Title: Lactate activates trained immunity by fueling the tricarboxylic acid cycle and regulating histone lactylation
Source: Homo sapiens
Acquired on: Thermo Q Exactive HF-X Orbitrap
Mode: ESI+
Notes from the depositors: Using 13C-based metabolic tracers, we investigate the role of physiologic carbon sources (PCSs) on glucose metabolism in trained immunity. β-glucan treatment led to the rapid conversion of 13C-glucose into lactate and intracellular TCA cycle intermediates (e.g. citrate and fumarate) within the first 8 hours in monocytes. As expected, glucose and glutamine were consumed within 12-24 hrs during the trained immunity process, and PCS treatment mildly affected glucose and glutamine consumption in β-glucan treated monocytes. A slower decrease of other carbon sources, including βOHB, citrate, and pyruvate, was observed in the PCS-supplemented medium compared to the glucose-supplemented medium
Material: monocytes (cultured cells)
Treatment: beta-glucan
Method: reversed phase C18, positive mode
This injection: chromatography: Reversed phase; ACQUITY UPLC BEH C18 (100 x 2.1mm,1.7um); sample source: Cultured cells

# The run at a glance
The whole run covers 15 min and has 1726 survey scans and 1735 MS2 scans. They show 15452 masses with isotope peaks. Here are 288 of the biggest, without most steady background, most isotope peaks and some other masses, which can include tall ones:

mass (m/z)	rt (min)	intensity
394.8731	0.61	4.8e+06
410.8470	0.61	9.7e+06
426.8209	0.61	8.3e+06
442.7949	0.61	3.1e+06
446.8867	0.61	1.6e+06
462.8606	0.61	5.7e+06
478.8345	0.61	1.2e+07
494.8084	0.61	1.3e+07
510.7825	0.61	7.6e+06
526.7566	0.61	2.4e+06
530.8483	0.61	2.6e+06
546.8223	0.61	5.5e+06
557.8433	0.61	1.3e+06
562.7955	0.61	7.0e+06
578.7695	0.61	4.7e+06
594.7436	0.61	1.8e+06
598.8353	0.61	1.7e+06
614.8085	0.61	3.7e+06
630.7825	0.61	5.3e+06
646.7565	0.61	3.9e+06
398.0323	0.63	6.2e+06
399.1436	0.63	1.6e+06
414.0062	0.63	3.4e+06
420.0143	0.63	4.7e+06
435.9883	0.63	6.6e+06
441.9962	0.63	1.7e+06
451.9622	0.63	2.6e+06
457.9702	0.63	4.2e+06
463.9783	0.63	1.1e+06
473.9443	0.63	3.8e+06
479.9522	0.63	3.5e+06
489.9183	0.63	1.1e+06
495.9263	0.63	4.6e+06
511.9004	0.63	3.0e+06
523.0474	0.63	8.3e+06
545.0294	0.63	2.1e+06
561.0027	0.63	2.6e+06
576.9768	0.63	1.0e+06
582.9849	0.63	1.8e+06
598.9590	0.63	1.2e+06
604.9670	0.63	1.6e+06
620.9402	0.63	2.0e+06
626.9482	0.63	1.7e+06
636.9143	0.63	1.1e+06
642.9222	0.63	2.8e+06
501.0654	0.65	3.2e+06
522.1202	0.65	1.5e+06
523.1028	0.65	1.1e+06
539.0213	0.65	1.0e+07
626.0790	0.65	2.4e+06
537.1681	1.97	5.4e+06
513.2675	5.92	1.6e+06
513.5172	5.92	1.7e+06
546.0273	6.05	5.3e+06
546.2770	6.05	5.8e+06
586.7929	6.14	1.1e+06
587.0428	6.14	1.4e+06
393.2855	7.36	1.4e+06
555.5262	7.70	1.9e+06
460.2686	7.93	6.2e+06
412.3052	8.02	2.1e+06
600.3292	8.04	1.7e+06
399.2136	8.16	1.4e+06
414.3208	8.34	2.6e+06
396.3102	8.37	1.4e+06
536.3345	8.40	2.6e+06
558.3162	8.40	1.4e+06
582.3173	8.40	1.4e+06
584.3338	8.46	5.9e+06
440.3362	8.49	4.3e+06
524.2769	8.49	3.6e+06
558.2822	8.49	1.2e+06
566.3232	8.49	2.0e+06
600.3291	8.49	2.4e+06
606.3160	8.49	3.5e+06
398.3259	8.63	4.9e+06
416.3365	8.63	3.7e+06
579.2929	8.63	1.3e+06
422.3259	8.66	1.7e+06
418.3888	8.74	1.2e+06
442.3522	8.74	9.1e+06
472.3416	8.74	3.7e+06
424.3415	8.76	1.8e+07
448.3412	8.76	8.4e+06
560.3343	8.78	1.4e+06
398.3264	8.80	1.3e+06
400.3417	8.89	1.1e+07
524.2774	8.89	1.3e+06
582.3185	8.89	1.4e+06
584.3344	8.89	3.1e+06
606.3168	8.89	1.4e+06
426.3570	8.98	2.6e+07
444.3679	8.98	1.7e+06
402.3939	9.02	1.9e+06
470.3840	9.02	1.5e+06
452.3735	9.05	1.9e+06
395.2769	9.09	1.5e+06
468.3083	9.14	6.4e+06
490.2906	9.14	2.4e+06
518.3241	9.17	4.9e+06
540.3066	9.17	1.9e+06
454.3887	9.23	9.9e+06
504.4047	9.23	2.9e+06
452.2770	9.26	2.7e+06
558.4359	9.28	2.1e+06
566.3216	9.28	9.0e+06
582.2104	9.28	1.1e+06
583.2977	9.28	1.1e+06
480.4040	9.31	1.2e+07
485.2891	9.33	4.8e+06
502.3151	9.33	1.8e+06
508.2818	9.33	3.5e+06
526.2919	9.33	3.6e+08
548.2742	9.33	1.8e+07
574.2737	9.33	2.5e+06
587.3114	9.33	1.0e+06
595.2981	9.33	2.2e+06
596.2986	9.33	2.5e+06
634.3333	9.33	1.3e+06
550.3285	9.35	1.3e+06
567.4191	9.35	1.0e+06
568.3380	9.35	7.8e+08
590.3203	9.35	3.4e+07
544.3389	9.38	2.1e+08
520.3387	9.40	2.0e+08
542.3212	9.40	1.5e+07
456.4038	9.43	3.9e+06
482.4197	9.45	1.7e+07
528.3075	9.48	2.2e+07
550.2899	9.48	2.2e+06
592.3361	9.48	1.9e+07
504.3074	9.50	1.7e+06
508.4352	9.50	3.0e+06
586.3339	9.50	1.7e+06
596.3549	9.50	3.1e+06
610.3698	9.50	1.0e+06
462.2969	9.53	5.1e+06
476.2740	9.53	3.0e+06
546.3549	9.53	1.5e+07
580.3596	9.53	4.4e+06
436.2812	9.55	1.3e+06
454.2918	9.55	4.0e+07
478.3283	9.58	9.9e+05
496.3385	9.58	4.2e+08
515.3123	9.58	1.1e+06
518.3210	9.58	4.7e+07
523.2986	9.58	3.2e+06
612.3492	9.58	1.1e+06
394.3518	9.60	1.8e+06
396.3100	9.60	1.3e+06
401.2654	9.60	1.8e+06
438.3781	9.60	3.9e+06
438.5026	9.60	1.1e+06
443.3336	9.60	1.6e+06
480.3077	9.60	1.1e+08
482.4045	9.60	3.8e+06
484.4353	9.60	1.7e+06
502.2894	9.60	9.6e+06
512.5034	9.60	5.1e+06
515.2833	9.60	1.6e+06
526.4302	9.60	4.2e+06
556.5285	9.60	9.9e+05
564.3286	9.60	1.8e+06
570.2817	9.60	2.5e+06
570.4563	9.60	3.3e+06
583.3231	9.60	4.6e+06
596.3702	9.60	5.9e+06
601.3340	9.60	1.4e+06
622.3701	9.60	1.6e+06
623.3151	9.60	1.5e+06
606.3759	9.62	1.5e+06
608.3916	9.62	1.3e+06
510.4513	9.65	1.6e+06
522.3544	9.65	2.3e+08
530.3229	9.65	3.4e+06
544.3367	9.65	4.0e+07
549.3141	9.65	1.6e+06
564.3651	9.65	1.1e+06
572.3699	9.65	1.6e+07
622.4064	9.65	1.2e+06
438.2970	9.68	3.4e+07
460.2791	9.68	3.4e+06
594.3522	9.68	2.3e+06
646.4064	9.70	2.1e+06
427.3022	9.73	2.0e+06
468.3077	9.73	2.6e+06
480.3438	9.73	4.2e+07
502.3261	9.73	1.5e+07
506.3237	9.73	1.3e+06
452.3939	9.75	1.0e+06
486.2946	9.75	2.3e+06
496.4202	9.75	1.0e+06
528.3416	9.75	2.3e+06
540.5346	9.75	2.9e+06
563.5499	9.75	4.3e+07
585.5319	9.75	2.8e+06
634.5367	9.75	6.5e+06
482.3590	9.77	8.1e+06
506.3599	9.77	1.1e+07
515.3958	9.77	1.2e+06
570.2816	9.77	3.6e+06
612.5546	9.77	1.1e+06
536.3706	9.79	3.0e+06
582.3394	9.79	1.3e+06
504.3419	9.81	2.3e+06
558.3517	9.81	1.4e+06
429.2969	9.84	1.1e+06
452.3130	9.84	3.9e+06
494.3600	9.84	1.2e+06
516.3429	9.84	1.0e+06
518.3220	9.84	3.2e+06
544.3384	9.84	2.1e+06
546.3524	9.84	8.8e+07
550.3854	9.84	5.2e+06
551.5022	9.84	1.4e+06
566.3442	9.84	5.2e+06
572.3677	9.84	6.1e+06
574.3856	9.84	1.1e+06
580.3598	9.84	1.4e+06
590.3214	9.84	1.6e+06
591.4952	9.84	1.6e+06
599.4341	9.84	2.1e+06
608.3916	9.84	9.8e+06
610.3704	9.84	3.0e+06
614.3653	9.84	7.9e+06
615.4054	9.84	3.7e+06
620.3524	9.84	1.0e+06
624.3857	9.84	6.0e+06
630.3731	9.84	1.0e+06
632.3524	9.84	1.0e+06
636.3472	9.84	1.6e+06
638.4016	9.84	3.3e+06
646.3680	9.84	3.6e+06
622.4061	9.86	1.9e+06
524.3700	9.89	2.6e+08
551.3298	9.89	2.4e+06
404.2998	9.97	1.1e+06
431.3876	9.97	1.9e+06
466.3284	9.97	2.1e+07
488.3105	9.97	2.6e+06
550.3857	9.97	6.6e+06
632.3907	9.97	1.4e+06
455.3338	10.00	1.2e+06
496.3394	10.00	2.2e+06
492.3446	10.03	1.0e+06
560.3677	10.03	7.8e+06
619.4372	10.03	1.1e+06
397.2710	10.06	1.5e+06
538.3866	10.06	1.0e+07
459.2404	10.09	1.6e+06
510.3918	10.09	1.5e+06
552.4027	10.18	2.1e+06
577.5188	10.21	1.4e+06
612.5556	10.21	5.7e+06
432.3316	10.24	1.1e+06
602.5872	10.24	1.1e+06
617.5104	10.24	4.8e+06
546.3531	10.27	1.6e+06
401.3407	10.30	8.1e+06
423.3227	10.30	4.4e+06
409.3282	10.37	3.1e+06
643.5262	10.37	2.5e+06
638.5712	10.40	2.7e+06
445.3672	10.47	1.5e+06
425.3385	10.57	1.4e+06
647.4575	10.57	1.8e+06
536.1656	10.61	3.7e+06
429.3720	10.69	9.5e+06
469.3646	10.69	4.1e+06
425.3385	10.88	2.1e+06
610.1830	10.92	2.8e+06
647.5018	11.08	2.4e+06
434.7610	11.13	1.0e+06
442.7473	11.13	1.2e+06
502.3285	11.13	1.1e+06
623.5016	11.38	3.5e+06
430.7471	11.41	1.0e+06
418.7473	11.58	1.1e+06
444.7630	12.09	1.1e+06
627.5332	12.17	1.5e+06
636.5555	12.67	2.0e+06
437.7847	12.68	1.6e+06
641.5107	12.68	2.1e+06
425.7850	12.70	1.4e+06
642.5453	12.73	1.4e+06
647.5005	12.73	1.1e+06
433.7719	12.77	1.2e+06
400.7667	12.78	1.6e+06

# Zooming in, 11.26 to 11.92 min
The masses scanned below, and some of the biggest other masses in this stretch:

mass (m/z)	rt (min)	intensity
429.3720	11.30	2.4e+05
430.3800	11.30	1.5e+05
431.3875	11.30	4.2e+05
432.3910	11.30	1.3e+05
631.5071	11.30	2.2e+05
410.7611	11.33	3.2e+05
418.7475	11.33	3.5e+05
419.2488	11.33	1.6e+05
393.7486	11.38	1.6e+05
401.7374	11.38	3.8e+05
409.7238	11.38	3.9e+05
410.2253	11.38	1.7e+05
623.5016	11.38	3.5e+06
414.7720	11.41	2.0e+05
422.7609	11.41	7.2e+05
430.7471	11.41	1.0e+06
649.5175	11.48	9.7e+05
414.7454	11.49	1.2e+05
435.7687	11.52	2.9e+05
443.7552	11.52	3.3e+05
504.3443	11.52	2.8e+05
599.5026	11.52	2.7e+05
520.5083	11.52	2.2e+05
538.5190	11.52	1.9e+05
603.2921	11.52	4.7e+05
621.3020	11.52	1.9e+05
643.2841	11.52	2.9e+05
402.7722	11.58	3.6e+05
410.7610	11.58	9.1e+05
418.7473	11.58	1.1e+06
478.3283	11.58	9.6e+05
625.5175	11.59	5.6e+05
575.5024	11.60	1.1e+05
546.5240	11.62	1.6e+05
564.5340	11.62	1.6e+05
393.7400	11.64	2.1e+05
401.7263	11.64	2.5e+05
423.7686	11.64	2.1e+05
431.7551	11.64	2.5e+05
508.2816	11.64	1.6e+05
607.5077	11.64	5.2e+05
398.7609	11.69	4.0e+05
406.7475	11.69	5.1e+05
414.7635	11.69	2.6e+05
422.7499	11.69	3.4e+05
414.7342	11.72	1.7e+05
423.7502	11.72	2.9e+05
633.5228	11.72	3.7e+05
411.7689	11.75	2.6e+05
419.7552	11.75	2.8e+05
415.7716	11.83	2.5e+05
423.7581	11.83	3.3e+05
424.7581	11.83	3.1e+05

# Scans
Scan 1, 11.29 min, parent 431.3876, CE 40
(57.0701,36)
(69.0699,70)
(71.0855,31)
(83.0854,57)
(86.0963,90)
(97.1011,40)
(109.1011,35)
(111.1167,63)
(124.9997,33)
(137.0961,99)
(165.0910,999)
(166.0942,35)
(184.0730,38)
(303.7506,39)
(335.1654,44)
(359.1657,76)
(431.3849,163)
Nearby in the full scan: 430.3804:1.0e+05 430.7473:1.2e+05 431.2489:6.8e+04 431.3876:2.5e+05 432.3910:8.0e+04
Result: alpha-Tocopherol, Cc1c(C)c2c(c(C)c1O)CCC(C)(CCCC(C)CCCC(C)CCCC(C)C)O2 or a close isomer (C29H50O2, [M+H]+). Confidence 0.95. Likely class: Prenol lipids.
Fragment ions: 431.3849 = C29H51O2+ (precursor) | 165.0910 = C10H13O2+ | 137.0961 = C9H13O+ | 111.1167 = C8H15+ | 97.1011 = C7H13+ | 83.0854 = C6H11+ | 69.0699 = C5H9+
Structure candidates for C29H50O2 [M+H]+, most likely first: alpha-Tocopherol, Cc1c(C)c2c(c(C)c1O)CCC(C)(CCCC(C)CCCC(C)CCCC(C)C)O2 (41%) | COc1cc2c(c(C)c1C)OC(C)(CCCC(C)CCCC(C)CCCC(C)C)CC2 (3%) | not listed (56%)

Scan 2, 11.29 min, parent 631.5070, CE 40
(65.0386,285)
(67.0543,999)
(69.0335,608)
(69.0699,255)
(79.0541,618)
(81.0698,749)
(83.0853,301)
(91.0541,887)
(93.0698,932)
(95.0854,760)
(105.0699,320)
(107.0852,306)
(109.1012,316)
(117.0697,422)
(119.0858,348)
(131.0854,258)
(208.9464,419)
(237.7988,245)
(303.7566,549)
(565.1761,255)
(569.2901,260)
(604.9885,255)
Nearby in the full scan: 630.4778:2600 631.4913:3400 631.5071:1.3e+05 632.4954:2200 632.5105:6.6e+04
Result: Formula candidates: C43H67O3+, score 0.65. Under C43H67O3+: peaks explained: 131.0854 C10H11+, 119.0858 C9H11+, 117.0697 C9H9+, 109.1012 C8H13+, 107.0852 C8H11+, 105.0699 C8H9+, 95.0854 C7H11+, 93.0698 C7H9+, 91.0541 C7H7+, 83.0853 C6H11+, 81.0698 C6H9+, 79.0541 C6H7+, 69.0699 C5H9+, 69.0335 C4H5O+, 67.0543 C5H7+, 65.0386 C5H5+. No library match.

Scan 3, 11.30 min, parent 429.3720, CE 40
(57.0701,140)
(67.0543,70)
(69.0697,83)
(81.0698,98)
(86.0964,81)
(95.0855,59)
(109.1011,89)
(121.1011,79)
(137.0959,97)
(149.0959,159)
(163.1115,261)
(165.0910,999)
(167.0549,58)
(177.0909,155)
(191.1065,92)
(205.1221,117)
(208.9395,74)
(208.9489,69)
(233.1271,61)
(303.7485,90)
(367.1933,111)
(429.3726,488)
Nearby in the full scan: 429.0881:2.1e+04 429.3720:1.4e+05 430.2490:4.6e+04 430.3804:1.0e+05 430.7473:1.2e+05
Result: Ion formula C29H49O2+; adduct and structure open. Confidence 0.98. Likely class: Prenol lipids.
Fragment ions: 429.3726 = C29H49O2+ (precursor) | 205.1221 = C13H17O2+ | 191.1065 = C12H15O2+ | 177.0909 = C11H13O2+ | 165.0910 = C10H13O2+ | 163.1115 = C11H15O+ | 149.0959 = C10H13O+ | 137.0959 = C9H13O+ | 121.1011 = C9H13+ | 109.1011 = C8H13+ | 95.0855 = C7H11+ | 81.0698 = C6H9+ | 69.0697 = C5H9+ | 67.0543 = C5H7+ | 57.0701 = C4H9+
Structure candidates for C29H48O2 [M+H]+, most likely first: Cc1c(C)c2c(c(C)c1O)CCC(C)(C=CCC(C)CCCC(C)CCCC(C)C)O2 (26%) | not listed (74%)

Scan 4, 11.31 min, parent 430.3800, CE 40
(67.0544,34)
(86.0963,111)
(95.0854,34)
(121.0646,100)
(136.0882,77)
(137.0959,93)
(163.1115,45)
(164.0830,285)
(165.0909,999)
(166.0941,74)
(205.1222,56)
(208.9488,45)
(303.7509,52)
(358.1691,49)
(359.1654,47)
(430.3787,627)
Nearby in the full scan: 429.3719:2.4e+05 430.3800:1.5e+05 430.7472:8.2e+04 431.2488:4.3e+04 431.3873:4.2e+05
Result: Small ions: 137.0959 C9H13O+, 121.0646 C8H9O+, 86.0963 C5H12N+. Formula: undetermined. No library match.

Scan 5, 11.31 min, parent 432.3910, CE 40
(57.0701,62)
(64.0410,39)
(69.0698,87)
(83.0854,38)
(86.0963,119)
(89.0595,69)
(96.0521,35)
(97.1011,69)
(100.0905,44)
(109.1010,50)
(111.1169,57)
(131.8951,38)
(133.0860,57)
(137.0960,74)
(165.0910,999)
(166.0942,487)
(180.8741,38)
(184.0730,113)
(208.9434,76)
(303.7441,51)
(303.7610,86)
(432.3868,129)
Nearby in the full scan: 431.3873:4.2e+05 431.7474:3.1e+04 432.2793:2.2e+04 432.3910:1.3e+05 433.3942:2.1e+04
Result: Small ions: 137.0960 C9H13O+, 133.0860 C6H13O3+, 111.1169 C8H15+, 97.1011 C7H13+, 89.0595 C4H9O2+, 86.0963 C5H12N+, 69.0698 C5H9+, 57.0701 C4H9+. Formula: undetermined. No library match.

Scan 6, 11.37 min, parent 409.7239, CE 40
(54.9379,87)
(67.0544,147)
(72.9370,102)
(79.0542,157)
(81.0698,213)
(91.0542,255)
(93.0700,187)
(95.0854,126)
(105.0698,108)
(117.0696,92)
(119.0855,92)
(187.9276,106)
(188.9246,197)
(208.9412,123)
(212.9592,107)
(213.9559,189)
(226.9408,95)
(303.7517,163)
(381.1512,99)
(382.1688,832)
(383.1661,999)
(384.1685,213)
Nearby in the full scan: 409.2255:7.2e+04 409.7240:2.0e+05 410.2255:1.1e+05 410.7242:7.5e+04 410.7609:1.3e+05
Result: Likely multiply charged ion. Another ion of the same compound would help confirm this. Confidence 0.90. The spectrum may be mixed.

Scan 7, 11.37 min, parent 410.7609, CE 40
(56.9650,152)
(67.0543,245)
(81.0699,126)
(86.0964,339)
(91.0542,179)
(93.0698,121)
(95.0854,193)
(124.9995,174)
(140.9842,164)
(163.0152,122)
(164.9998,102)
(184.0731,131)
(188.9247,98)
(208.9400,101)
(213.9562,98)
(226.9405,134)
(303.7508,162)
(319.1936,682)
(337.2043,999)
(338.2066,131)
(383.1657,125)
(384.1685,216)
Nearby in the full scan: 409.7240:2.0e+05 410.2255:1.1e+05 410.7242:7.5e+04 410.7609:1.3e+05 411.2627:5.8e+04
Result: Likely multiply charged ion. Another ion of the same compound would help confirm this. Confidence 0.90. The spectrum may be mixed.

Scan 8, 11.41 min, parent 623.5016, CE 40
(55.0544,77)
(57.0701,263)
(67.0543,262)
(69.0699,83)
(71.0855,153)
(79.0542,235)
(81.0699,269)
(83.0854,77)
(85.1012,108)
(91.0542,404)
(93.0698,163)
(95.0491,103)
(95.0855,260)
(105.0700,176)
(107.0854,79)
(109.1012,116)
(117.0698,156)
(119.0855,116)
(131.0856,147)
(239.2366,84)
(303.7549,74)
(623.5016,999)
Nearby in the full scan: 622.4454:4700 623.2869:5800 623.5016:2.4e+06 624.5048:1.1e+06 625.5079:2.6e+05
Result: Best ion formula, uncertain: C41H67O4+.
Fragment ions: 623.5016 = C41H67O4+ (precursor) | 239.2366 = C16H31O+ | 131.0856 = C10H11+ | 119.0855 = C9H11+ | 117.0698 = C9H9+ | 109.1012 = C8H13+ | 107.0854 = C8H11+ | 105.0700 = C8H9+ | 95.0855 = C7H11+ | 95.0491 = C6H7O+ | 93.0698 = C7H9+ | 91.0542 = C7H7+ | 85.1012 = C6H13+ | 83.0854 = C6H11+ | 81.0699 = C6H9+ | 79.0542 = C6H7+ | 71.0855 = C5H11+ | 69.0699 = C5H9+ | 67.0543 = C5H7+ | 57.0701 = C4H9+ | 55.0544 = C4H7+

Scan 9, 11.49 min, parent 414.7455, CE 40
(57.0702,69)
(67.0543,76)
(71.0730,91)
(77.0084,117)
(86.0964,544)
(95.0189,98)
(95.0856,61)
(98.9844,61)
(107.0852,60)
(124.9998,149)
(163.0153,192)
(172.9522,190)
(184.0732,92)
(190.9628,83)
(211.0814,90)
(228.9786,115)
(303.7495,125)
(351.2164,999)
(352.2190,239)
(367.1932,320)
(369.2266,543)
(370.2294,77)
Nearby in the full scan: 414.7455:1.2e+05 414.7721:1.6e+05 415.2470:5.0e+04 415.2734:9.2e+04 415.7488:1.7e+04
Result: Small ions: 107.0852 C8H11+, 95.0856 C7H11+, 86.0964 C5H12N+, 67.0543 C5H7+, 57.0702 C4H9+. Formula: undetermined. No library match. The spectrum may be mixed.

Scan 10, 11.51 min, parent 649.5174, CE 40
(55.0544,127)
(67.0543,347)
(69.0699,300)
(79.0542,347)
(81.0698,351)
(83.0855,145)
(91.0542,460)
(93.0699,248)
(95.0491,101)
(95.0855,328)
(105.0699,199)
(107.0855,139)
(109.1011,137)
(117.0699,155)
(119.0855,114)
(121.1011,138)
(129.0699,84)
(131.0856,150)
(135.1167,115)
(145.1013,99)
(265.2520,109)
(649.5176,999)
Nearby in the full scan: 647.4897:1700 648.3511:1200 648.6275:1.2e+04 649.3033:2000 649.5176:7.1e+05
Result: Ion C43H69O4+, likely [M+H-H2O]+ of C43H70O5; structure open. Confidence 0.88. Likely class: Glycerolipids.
Fragment ions: 649.5176 = C43H69O4+ (precursor) | 265.2520 = C18H33O+ | 145.1013 = C11H13+ | 135.1167 = C10H15+ | 131.0856 = C10H11+ | 129.0699 = C10H9+ | 121.1011 = C9H13+ | 119.0855 = C9H11+ | 117.0699 = C9H9+ | 109.1011 = C8H13+ | 107.0855 = C8H11+ | 105.0699 = C8H9+ | 95.0855 = C7H11+ | 95.0491 = C6H7O+ | 93.0699 = C7H9+ | 91.0542 = C7H7+ | 83.0855 = C6H11+ | 81.0698 = C6H9+ | 79.0542 = C6H7+ | 69.0699 = C5H9+ | 67.0543 = C5H7+ | 55.0544 = C4H7+

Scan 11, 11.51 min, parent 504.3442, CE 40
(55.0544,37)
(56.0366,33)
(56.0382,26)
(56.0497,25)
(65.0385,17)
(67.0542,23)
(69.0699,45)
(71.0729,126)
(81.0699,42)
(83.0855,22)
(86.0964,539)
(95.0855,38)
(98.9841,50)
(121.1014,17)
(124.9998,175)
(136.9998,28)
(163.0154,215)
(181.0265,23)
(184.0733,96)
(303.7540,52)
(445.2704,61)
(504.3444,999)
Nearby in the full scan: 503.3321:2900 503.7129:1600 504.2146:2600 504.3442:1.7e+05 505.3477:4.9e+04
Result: Best ion formula, uncertain: C26H51NO6P+. Confidence 0.84. Likely class: Glycerophospholipids.
Fragment ions: 504.3444 = C26H51NO6P+ (precursor) | 445.2704 = C23H42O6P+ | 181.0265 = C5H10O5P+ | 163.0154 = C5H8O4P+ | 136.9998 = C3H6O4P+ | 124.9998 = C2H6O4P+ | 98.9841 = H4O4P+ | 95.0855 = C7H11+ | 86.0964 = C5H12N+ | 83.0855 = C6H11+ | 81.0699 = C6H9+ | 69.0699 = C5H9+ | 67.0542 = C5H7+ | 56.0497 = C3H6N+ | 55.0544 = C4H7+

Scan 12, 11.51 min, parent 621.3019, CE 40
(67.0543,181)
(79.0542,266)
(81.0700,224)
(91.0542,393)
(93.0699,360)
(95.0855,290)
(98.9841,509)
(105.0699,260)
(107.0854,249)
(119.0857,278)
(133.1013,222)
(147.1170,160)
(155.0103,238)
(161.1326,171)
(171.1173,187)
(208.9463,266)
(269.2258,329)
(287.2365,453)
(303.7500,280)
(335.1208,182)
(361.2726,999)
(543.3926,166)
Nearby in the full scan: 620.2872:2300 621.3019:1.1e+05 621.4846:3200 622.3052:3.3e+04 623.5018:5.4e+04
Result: Likely the lipid LPI 20:4 (C29H49O12P, [M+H]+). Confidence 0.74.
Fragment ions: 361.2726 = C23H37O3+ | 287.2365 = C20H31O+ | 269.2258 = C20H29+ | 171.1173 = C13H15+ | 161.1326 = C12H17+ | 155.0103 = C3H8O5P+ | 147.1170 = C11H15+ | 133.1013 = C10H13+ | 119.0857 = C9H11+ | 107.0854 = C8H11+ | 105.0699 = C8H9+ | 98.9841 = H4O4P+ | 95.0855 = C7H11+ | 93.0699 = C7H9+ | 91.0542 = C7H7+ | 81.0700 = C6H9+ | 79.0542 = C6H7+ | 67.0543 = C5H7+

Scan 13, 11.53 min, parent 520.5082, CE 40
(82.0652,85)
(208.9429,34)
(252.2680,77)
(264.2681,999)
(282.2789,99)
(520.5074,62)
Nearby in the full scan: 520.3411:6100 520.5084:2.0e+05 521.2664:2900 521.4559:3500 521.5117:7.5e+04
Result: Cer 18:1;O2/16:0, C34H67NO3, [M+H-H2O]+; ceramide by its class-specific fragments.
Fragment ions: 520.5074 = C34H66NO2+ (precursor) | 282.2789 = C18H36NO+ | 264.2681 = C18H34N+ | 252.2680 = C17H34N+ | 82.0652 = C5H8N+

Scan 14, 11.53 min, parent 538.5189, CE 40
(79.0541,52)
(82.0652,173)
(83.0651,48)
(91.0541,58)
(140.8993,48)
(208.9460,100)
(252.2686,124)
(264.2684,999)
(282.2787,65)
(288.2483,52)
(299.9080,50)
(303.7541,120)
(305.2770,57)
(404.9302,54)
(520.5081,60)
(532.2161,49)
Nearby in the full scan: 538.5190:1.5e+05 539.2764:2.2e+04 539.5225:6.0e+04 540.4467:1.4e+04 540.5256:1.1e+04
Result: Elutes with scan 13, and the two masses fit one molecule, C34H67NO3, as [M+H-H2O]+ there and [M+H]+ here. Cer 18:1;O2/16:0, C34H67NO3, [M+H]+; ceramide by its class-specific fragments.
Fragment ions: 520.5081 = C34H66NO2+ | 282.2787 = C18H36NO+ | 264.2684 = C18H34N+ | 252.2686 = C17H34N+ | 91.0541 = C7H7+ | 82.0652 = C5H8N+ | 79.0541 = C6H7+

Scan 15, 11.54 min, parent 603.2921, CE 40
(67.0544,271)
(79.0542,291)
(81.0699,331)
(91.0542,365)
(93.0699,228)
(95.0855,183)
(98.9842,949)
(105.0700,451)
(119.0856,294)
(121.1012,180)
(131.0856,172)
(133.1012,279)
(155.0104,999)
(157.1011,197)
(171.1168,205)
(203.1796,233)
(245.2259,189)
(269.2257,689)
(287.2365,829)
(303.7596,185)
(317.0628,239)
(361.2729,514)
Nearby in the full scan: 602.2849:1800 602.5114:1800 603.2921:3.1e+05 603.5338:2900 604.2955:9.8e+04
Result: Best ion formula, uncertain: C29H48O11P+. Confidence 0.69.
Fragment ions: 361.2729 = C23H37O3+ | 317.0628 = C9H18O10P+ | 287.2365 = C20H31O+ | 269.2257 = C20H29+ | 245.2259 = C18H29+ | 203.1796 = C15H23+ | 171.1168 = C13H15+ | 157.1011 = C12H13+ | 155.0104 = C3H8O5P+ | 133.1012 = C10H13+ | 131.0856 = C10H11+ | 121.1012 = C9H13+ | 119.0856 = C9H11+ | 105.0700 = C8H9+ | 98.9842 = H4O4P+ | 95.0855 = C7H11+ | 93.0699 = C7H9+ | 91.0542 = C7H7+ | 81.0699 = C6H9+ | 79.0542 = C6H7+ | 67.0544 = C5H7+

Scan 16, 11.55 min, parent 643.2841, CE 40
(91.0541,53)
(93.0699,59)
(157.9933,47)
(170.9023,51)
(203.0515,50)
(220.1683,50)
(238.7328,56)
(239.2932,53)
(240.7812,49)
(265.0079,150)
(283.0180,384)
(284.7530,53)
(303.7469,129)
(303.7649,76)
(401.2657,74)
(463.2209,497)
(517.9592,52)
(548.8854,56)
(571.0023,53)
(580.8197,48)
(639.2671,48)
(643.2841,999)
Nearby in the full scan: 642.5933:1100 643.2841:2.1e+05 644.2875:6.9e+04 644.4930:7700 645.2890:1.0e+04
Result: Comes out with scan 12, and the two masses fit one molecule, C29H49O12P, as [M+H]+ there and [M+Na]+ here. Likely the lipid LPI 20:4 (C29H49O12P, [M+Na]+). Another ion of the same compound would help confirm this. Confidence 0.72.
Fragment ions: 643.2841 = C29H49NaO12P+ (precursor) | 463.2209 = C23H37NaO6P+ | 283.0180 = C6H13NaO9P+ | 265.0079 = C6H11NaO8P+ | 93.0699 = C7H9+ | 91.0541 = C7H7+

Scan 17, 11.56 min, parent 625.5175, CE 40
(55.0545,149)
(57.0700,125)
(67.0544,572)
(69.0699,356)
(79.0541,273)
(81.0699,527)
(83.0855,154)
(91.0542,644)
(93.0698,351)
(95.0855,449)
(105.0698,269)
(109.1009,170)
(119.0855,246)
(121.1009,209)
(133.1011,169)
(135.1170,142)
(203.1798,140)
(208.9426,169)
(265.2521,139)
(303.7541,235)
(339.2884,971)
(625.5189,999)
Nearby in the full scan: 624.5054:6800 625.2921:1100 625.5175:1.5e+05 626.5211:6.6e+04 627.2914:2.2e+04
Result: Ion C41H69O4+, likely [M+H-H2O]+ of C41H70O5; structure open. Confidence 0.88. Likely class: Glycerolipids.
Fragment ions: 625.5189 = C41H69O4+ (precursor) | 339.2884 = C21H39O3+ | 265.2521 = C18H33O+ | 203.1798 = C15H23+ | 135.1170 = C10H15+ | 133.1011 = C10H13+ | 121.1009 = C9H13+ | 119.0855 = C9H11+ | 109.1009 = C8H13+ | 105.0698 = C8H9+ | 95.0855 = C7H11+ | 93.0698 = C7H9+ | 91.0542 = C7H7+ | 83.0855 = C6H11+ | 81.0699 = C6H9+ | 79.0541 = C6H7+ | 69.0699 = C5H9+ | 67.0544 = C5H7+ | 57.0700 = C4H9+ | 55.0545 = C4H7+

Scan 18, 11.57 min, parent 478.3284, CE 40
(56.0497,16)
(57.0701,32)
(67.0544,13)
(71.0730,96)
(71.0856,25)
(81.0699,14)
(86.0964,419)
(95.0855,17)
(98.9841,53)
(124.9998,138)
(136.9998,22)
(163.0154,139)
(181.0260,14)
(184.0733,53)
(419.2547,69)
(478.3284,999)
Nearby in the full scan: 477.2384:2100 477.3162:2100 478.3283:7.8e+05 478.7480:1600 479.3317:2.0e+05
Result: Likely the lipid LPC 16:0 (C24H50NO7P, [M+H-H2O]+). Confidence 0.80.
Fragment ions: 478.3284 = C24H49NO6P+ (precursor) | 419.2547 = C21H40O6P+ | 163.0154 = C5H8O4P+ | 136.9998 = C3H6O4P+ | 124.9998 = C2H6O4P+ | 98.9841 = H4O4P+ | 95.0855 = C7H11+ | 86.0964 = C5H12N+ | 71.0856 = C5H11+ | 57.0701 = C4H9+

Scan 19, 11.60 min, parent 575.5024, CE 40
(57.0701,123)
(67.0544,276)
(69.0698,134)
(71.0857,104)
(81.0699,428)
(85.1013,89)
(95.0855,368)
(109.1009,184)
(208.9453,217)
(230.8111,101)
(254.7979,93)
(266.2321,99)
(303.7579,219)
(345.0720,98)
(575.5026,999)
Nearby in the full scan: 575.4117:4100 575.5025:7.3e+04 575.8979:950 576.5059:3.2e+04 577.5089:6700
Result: Best ion formula, uncertain: C37H67O4+. This spectrum alone may not be enough to confirm it. Confidence 0.67.
Fragment ions: 575.5026 = C37H67O4+ (precursor) | 109.1009 = C8H13+ | 95.0855 = C7H11+ | 85.1013 = C6H13+ | 81.0699 = C6H9+ | 71.0857 = C5H11+ | 69.0698 = C5H9+ | 67.0544 = C5H7+ | 57.0701 = C4H9+

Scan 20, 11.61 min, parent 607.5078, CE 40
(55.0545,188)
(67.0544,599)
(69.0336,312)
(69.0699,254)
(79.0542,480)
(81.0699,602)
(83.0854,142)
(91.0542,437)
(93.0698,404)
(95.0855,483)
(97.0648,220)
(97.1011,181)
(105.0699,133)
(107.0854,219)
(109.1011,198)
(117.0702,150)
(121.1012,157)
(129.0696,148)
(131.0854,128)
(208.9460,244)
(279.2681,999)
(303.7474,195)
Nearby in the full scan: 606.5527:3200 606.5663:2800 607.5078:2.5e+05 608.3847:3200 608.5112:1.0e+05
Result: Best ion formula, uncertain: C41H67O3+.
Fragment ions: 279.2681 = C19H35O+ | 131.0854 = C10H11+ | 129.0696 = C10H9+ | 121.1012 = C9H13+ | 117.0702 = C9H9+ | 109.1011 = C8H13+ | 107.0854 = C8H11+ | 105.0699 = C8H9+ | 97.1011 = C7H13+ | 97.0648 = C6H9O+ | 95.0855 = C7H11+ | 93.0698 = C7H9+ | 91.0542 = C7H7+ | 83.0854 = C6H11+ | 81.0699 = C6H9+ | 79.0542 = C6H7+ | 69.0699 = C5H9+ | 69.0336 = C4H5O+ | 67.0544 = C5H7+ | 55.0545 = C4H7+

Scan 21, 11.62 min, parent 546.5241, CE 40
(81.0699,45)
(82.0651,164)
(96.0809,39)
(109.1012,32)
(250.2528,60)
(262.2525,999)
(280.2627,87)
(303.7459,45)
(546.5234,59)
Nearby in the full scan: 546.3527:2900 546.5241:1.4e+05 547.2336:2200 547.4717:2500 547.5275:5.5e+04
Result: Tentatively the lipid Cer 36:2;O2 (C36H69NO3, [M+H-H2O]+). Confidence 0.65.
Fragment ions: 546.5234 = C36H68NO2+ (precursor) | 280.2627 = C18H34NO+ | 262.2525 = C18H32N+ | 250.2528 = C17H32N+ | 82.0651 = C5H8N+ | 81.0699 = C6H9+

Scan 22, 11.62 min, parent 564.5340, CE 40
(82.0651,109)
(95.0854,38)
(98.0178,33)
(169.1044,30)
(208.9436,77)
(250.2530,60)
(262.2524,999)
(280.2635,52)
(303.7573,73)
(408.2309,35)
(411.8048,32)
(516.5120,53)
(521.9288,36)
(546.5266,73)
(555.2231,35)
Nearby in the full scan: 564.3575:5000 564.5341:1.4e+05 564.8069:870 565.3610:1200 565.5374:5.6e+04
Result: Comes out with scan 21, and the two masses fit one molecule, C36H69NO3, as [M+H-H2O]+ there and [M+H]+ here. Tentatively the lipid Cer 36:2;O2 (C36H69NO3, [M+H]+). Confidence 0.62.
Fragment ions: 546.5266 = C36H68NO2+ | 516.5120 = C35H66NO+ | 280.2635 = C18H34NO+ | 262.2524 = C18H32N+ | 250.2530 = C17H32N+ | 82.0651 = C5H8N+

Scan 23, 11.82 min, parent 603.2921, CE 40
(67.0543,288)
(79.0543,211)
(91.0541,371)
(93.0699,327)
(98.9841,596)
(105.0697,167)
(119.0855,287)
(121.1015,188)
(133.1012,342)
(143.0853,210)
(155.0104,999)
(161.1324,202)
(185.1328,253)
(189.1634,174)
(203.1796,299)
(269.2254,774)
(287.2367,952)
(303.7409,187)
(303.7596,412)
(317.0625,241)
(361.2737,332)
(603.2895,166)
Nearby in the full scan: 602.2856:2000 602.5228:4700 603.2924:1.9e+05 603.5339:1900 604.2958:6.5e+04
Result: Best ion formula, uncertain: C29H48O11P+. Confidence 0.69.
Fragment ions: 603.2895 = C29H48O11P+ (precursor) | 361.2737 = C23H37O3+ | 317.0625 = C9H18O10P+ | 287.2367 = C20H31O+ | 269.2254 = C20H29+ | 203.1796 = C15H23+ | 189.1634 = C14H21+ | 185.1328 = C14H17+ | 161.1324 = C12H17+ | 155.0104 = C3H8O5P+ | 143.0853 = C11H11+ | 133.1012 = C10H13+ | 121.1015 = C9H13+ | 119.0855 = C9H11+ | 105.0697 = C8H9+ | 98.9841 = H4O4P+ | 93.0699 = C7H9+ | 91.0541 = C7H7+ | 79.0543 = C6H7+ | 67.0543 = C5H7+

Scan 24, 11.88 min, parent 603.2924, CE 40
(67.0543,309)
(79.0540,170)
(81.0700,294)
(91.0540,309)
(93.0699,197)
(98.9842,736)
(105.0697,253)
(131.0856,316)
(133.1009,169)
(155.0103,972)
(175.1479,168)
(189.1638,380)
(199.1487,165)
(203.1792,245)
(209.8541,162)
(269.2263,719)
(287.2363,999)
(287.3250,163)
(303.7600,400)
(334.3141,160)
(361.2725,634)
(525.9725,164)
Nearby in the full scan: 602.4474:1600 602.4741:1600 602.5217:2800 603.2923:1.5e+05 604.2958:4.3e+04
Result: Best ion formula, uncertain: C29H48O11P+. Confidence 0.69.
Fragment ions: 361.2725 = C23H37O3+ | 287.2363 = C20H31O+ | 269.2263 = C20H29+ | 203.1792 = C15H23+ | 199.1487 = C15H19+ | 189.1638 = C14H21+ | 175.1479 = C13H19+ | 155.0103 = C3H8O5P+ | 133.1009 = C10H13+ | 131.0856 = C10H11+ | 105.0697 = C8H9+ | 98.9842 = H4O4P+ | 93.0699 = C7H9+ | 91.0540 = C7H7+ | 81.0700 = C6H9+ | 79.0540 = C6H7+ | 67.0543 = C5H7+

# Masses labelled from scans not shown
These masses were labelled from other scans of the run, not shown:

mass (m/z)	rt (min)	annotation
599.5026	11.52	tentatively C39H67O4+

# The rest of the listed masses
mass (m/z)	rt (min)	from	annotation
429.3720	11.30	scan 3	C29H49O2+
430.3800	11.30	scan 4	unknown
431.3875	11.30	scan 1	alpha-Tocopherol or an isomer, C29H50O2 [M+H]+
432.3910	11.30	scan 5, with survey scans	probably an isotope peak of 431.3875
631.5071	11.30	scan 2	unknown
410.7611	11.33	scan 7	probably a multiply charged ion
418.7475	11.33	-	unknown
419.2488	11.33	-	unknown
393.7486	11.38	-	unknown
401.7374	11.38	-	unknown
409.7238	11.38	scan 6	probably a multiply charged ion
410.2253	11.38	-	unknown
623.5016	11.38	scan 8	tentatively C41H67O4+
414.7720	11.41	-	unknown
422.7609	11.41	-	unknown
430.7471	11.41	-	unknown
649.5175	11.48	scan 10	probably C43H70O5 [M+H-H2O]+
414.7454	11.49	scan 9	unknown
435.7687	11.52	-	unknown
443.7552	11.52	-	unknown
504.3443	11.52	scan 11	tentatively C26H51NO6P+
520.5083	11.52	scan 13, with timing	probably [M+H-H2O]+ of the molecule that gives 538.5190 (Cer 18:1;O2/16:0)
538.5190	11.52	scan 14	Cer 18:1;O2/16:0, C34H67NO3 [M+H]+
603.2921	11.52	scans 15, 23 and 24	tentatively C29H48O11P+
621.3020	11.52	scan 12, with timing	probably [M+H]+ of the molecule that gives 643.2841 (likely LPI 20:4)
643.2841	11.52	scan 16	likely LPI 20:4, C29H49O12P [M+Na]+
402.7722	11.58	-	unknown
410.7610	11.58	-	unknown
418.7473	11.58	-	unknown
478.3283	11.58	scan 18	likely LPC 16:0, C24H50NO7P [M+H-H2O]+
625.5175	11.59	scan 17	probably C41H70O5 [M+H-H2O]+
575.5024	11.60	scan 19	tentatively C37H67O4+
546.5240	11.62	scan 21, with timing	probably [M+H-H2O]+ of the molecule that gives 564.5340 (tentatively Cer 36:2;O2)
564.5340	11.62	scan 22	tentatively Cer 36:2;O2, C36H69NO3 [M+H]+
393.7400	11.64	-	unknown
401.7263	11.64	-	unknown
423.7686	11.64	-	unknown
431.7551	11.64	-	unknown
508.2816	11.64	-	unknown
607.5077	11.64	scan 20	tentatively C41H67O3+
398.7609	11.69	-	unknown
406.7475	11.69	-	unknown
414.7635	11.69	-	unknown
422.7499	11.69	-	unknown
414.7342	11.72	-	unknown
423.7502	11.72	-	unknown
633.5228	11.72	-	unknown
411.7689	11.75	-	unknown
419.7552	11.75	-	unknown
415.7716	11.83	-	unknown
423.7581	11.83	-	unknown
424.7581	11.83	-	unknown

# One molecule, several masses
- At 11.52 min, 2 masses probably come from one molecule, likely LPI 20:4 (C29H49O12P): 643.2841 [M+Na]+ and 621.3020 [M+H]+.
- At 11.52 min, 2 masses probably come from one molecule, Cer 18:1;O2/16:0 (C34H67NO3): 538.5190 [M+H]+ and 520.5083 [M+H-H2O]+.
- At 11.62 min, 2 masses probably come from one molecule, tentatively Cer 36:2;O2 (C36H69NO3): 564.5340 [M+H]+ and 546.5240 [M+H-H2O]+.